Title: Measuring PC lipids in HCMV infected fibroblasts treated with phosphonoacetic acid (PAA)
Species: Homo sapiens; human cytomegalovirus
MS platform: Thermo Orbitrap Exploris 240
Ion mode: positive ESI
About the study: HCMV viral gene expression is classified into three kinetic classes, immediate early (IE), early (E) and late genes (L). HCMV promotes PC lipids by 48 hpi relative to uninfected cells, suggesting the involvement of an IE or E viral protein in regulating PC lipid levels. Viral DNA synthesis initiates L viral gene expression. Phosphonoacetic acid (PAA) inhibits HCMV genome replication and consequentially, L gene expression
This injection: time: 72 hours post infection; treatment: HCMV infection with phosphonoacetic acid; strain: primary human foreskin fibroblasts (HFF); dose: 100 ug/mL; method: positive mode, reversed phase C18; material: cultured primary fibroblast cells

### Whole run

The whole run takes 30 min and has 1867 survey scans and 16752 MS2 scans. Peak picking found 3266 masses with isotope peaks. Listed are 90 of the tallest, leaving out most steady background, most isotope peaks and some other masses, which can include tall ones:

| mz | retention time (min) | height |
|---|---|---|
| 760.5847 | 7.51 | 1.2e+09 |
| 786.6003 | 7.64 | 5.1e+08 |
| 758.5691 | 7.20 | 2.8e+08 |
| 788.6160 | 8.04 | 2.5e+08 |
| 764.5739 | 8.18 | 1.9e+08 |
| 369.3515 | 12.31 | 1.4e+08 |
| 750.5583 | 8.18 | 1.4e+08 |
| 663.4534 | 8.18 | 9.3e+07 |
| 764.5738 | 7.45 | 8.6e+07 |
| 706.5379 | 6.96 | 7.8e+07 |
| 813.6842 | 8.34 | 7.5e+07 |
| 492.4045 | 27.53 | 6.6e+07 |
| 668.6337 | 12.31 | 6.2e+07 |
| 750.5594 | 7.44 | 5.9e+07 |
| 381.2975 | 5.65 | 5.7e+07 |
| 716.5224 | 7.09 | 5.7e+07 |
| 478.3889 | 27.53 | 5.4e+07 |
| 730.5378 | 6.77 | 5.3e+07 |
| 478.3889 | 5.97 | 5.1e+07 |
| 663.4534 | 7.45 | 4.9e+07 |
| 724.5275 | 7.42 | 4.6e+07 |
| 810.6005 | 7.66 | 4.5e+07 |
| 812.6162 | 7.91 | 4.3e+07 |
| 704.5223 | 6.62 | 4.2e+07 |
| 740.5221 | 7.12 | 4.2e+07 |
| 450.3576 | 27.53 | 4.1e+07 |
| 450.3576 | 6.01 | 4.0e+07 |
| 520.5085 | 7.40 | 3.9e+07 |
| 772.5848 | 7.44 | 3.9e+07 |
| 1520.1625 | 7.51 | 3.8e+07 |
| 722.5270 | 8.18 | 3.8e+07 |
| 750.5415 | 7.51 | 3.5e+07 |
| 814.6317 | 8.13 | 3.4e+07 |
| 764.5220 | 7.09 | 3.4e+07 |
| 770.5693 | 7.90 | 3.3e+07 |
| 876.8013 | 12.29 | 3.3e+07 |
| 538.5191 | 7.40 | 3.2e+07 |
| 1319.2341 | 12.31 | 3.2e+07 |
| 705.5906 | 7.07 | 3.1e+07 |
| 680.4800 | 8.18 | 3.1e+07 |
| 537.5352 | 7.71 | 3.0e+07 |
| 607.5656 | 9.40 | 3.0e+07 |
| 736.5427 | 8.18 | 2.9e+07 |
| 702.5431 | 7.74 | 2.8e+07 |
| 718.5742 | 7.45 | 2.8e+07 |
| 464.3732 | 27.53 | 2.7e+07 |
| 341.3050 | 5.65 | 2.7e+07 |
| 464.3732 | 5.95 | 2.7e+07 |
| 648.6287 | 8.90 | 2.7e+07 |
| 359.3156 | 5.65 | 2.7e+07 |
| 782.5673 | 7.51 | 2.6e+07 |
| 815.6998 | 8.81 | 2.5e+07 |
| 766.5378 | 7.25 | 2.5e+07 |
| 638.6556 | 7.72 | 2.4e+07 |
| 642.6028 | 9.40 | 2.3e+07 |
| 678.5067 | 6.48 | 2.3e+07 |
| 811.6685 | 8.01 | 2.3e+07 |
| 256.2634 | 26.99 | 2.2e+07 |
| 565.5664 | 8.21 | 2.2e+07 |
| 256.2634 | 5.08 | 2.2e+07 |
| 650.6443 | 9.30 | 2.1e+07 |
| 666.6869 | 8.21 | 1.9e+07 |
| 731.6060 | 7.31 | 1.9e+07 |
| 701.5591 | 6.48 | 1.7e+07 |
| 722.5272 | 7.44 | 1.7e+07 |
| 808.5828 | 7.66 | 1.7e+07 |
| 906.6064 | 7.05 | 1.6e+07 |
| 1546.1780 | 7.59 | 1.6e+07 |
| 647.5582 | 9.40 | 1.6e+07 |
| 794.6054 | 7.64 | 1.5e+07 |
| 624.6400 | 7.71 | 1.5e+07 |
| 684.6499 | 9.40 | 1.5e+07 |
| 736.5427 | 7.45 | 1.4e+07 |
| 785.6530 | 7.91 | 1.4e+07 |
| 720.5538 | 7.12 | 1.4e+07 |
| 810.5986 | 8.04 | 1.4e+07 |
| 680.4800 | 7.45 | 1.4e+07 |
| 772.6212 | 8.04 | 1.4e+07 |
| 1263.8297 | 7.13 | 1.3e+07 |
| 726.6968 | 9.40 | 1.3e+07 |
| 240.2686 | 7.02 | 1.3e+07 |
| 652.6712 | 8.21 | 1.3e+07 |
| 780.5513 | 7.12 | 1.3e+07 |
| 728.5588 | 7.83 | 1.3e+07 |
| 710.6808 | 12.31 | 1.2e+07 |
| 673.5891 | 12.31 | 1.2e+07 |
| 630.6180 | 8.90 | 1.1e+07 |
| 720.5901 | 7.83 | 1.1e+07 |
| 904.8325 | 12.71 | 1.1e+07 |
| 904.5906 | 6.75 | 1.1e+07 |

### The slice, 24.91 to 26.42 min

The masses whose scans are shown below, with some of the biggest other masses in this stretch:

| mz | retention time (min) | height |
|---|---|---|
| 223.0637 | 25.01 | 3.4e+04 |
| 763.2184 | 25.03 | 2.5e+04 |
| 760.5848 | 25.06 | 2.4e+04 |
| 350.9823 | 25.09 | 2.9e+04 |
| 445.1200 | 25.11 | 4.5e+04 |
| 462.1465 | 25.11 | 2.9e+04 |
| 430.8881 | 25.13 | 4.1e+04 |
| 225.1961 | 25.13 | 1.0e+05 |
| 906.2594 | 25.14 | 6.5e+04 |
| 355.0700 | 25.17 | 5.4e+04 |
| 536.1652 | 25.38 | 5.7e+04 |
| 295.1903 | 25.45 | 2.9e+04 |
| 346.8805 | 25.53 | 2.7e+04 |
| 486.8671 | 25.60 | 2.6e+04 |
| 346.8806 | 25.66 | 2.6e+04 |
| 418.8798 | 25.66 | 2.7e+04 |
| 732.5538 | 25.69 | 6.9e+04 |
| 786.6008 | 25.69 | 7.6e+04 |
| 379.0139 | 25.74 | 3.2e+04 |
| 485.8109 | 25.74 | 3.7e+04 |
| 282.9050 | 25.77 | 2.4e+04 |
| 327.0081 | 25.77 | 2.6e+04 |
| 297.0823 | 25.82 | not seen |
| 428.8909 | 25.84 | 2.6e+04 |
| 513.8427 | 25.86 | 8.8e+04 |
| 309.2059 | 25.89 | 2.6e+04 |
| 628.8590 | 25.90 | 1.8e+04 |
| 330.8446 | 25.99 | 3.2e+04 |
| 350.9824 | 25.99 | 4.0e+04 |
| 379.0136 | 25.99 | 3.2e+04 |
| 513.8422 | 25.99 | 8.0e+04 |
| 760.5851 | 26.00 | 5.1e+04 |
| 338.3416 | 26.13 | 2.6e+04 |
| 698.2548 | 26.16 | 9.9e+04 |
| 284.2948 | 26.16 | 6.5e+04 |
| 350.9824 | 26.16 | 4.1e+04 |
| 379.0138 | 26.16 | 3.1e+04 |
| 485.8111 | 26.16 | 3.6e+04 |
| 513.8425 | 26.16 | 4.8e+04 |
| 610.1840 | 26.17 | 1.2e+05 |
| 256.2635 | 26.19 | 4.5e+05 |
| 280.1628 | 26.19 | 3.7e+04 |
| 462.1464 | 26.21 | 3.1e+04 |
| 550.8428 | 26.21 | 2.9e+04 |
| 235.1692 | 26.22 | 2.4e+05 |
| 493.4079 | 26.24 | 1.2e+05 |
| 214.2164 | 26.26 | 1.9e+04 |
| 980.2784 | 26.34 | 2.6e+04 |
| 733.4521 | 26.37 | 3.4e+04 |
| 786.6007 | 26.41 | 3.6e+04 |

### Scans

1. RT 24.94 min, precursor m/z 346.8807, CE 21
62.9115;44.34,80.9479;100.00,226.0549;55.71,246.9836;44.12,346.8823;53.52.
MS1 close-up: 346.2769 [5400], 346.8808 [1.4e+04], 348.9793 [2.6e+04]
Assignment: Likely inorganic or metal-containing ion. Confidence 0.65.

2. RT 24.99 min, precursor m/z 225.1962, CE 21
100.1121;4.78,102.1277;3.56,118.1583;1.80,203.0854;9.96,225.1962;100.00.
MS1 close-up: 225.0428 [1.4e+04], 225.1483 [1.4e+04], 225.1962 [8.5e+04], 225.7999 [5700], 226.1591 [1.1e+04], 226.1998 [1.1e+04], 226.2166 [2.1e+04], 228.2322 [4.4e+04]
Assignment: Tentative composition C13H25N2O+.

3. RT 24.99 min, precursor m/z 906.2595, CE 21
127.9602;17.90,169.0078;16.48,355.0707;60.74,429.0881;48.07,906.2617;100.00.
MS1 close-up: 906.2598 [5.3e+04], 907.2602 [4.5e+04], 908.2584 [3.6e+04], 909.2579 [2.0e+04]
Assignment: Likely siloxane background ion. This scan alone may not settle the call. Confidence 0.93.

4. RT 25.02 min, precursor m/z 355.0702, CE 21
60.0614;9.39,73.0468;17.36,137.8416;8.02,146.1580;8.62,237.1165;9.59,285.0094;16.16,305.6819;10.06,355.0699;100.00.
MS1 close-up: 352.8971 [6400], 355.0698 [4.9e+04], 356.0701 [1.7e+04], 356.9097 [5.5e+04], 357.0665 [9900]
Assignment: Likely siloxane background ion. This scan alone may not settle the call. Confidence 0.93.

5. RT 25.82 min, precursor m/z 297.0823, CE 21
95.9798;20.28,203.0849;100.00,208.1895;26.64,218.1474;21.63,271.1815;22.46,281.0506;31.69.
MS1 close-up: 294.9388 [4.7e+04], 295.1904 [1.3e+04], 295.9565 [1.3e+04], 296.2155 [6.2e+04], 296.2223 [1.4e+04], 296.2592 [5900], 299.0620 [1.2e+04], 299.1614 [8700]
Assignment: Likely siloxane background ion. Confidence 0.95.

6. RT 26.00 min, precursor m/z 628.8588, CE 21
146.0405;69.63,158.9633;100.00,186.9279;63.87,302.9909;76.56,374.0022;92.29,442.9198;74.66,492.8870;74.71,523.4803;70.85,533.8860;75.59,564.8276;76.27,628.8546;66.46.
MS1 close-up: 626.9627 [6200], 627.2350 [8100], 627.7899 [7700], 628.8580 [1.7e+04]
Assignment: Likely inorganic or metal-containing ion. Confidence 0.65.

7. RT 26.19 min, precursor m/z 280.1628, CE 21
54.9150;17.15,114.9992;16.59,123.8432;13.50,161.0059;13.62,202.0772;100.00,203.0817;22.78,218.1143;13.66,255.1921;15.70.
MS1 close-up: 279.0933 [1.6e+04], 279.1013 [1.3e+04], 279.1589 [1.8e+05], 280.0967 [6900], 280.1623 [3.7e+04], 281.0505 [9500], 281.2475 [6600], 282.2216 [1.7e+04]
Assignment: Tentative composition C16H23O4+. What was isolated is the M+1 isotope of that ion.

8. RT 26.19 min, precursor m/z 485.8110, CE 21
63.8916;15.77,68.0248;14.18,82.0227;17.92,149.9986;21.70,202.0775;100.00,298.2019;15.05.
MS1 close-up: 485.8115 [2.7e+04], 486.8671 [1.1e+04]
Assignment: Likely inorganic or metal-containing ion. This scan alone may not settle the call. Confidence 0.78.

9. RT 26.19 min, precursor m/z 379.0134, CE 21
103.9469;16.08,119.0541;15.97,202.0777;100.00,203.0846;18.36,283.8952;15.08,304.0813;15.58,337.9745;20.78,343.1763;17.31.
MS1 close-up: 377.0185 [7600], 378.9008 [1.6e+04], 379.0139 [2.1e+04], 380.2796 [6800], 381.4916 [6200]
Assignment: Likely inorganic or metal-containing ion. This scan alone may not settle the call. Confidence 0.78.

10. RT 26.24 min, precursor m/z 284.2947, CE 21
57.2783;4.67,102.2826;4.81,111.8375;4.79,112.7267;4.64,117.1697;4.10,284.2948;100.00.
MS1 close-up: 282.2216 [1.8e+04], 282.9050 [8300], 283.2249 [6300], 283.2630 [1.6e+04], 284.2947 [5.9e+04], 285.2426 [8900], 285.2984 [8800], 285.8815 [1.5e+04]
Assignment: Tentative composition C18H38NO+. This scan alone may not settle the call.

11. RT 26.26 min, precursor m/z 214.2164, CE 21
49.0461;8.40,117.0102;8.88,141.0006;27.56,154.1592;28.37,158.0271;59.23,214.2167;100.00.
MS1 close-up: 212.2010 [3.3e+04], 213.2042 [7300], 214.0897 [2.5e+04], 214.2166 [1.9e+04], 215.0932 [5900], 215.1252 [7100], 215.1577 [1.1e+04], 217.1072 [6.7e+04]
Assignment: Tentative composition C13H28NO+. The spectrum may be mixed.

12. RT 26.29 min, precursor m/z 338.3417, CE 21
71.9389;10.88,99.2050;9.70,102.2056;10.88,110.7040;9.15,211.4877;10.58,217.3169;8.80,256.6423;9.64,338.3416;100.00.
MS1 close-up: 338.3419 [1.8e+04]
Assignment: Tentative composition C22H44NO+. This scan alone may not settle the call.

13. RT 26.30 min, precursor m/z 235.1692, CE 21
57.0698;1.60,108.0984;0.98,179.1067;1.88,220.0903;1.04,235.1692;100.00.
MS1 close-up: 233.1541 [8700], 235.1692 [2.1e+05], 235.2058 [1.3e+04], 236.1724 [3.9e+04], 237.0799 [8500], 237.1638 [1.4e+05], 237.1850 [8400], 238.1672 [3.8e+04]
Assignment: C15H23O2+; most likely C15H22O2 as [M+H]+. No structure assigned. Confidence 0.72.
Peak formulas, by exact mass: m/z 57.0698 C4H9+; m/z 179.1067 C11H15O2+; m/z 235.1692 precursor
Ranked candidates for C15H22O2 [M+H]+: 20% Petasol, C=C(C)C1CC2(C)C(=CC1=O)CCC(O)C2C; 6% 3,5-Ditert-butyl-4-hydroxybenzaldehyde, CC(C)(C)c1cc(C=O)cc(C(C)(C)C)c1O; 74% something else

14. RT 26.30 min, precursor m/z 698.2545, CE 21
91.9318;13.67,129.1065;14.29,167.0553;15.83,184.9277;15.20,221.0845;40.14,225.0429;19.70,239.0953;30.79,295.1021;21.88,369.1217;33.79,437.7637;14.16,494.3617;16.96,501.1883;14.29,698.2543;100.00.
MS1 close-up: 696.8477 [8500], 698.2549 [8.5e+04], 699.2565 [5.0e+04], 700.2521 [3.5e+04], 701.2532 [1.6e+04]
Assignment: Likely siloxane background ion. This scan alone may not settle the call. Confidence 0.93.

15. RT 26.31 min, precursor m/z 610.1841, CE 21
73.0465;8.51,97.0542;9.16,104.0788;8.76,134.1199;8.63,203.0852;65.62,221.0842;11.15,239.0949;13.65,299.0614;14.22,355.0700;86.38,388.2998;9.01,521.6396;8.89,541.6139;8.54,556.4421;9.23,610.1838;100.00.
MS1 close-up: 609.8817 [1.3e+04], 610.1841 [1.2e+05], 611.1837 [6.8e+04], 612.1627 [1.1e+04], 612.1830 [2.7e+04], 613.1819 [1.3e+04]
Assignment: Likely siloxane background ion. Confidence 0.95.

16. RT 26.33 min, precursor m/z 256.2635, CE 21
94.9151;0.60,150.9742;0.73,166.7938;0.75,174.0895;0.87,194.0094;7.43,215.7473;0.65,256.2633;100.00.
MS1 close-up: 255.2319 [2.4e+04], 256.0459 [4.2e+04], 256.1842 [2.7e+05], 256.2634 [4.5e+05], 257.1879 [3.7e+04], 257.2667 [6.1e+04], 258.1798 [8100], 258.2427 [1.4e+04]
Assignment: Tentative composition C16H34NO+.

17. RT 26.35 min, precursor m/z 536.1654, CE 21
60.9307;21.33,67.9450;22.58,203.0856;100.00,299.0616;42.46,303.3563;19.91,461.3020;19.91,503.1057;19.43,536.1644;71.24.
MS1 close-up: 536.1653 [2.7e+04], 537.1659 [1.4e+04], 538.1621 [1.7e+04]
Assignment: Likely siloxane background ion. This scan alone may not settle the call. Confidence 0.93.

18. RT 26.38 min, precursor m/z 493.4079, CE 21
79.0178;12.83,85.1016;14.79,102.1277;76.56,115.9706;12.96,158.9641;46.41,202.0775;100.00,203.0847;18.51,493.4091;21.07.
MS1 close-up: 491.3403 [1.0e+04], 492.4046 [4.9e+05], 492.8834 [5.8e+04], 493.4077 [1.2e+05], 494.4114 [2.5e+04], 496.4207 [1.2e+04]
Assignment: Tentative composition C30H54NO4+. What was isolated is the M+1 isotope of that ion.

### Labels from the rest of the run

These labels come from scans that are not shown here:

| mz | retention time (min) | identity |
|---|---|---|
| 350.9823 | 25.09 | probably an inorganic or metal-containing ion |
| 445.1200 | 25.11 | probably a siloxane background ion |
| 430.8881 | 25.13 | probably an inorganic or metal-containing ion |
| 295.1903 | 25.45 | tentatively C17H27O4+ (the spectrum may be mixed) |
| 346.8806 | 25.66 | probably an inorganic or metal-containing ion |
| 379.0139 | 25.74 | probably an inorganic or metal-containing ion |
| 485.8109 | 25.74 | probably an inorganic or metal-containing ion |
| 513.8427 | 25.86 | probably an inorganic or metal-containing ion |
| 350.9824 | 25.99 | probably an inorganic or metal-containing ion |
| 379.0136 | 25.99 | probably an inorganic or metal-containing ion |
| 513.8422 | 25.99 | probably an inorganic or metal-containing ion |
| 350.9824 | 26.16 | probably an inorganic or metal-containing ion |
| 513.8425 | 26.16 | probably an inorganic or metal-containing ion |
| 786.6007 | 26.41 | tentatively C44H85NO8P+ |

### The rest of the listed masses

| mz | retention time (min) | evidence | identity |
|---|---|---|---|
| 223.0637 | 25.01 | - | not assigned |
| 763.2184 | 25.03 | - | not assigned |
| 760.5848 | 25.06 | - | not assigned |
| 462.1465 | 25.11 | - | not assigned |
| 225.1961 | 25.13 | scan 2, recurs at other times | tentatively C13H25N2O+ (perhaps background, or a peak's tail) |
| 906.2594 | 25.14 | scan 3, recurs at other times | probably a siloxane background ion (perhaps background, or a peak's tail) |
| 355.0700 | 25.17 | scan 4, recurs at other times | probably a siloxane background ion (perhaps background, or a peak's tail) |
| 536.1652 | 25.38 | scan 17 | probably a siloxane background ion |
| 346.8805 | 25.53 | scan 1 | probably an inorganic or metal-containing ion |
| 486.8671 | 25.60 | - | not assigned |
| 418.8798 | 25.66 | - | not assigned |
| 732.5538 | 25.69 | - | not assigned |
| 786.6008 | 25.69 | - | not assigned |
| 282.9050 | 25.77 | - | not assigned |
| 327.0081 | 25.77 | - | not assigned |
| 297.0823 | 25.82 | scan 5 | probably a siloxane background ion (not in the survey scan, so doubtful) |
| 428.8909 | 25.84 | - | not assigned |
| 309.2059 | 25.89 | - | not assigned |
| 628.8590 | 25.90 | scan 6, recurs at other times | probably an inorganic or metal-containing ion (perhaps background, or a peak's tail) |
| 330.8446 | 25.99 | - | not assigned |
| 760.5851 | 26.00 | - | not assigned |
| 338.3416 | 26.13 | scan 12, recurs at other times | tentatively C22H44NO+ (perhaps background, or a peak's tail) |
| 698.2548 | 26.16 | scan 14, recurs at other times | probably a siloxane background ion (perhaps background, or a peak's tail) |
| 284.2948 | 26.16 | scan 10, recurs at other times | tentatively C18H38NO+ (perhaps background, or a peak's tail) |
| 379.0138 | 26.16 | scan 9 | probably an inorganic or metal-containing ion |
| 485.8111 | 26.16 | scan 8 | probably an inorganic or metal-containing ion |
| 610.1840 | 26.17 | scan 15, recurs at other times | probably a siloxane background ion (perhaps background, or a peak's tail) |
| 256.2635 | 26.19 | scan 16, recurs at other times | tentatively C16H34NO+ (perhaps background, or a peak's tail) |
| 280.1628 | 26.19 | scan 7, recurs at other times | perhaps an isotope peak of C16H23O4+ (perhaps background, or a peak's tail) |
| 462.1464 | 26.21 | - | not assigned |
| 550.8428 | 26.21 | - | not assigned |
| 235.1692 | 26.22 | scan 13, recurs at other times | probably C15H22O2 [M+H]+ (perhaps background, or a peak's tail) |
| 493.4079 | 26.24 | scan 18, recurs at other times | perhaps an isotope peak of C30H54NO4+ (perhaps background, or a peak's tail) |
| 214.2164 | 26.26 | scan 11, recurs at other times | tentatively C13H28NO+ (the spectrum may be mixed) (perhaps background, or a peak's tail) |
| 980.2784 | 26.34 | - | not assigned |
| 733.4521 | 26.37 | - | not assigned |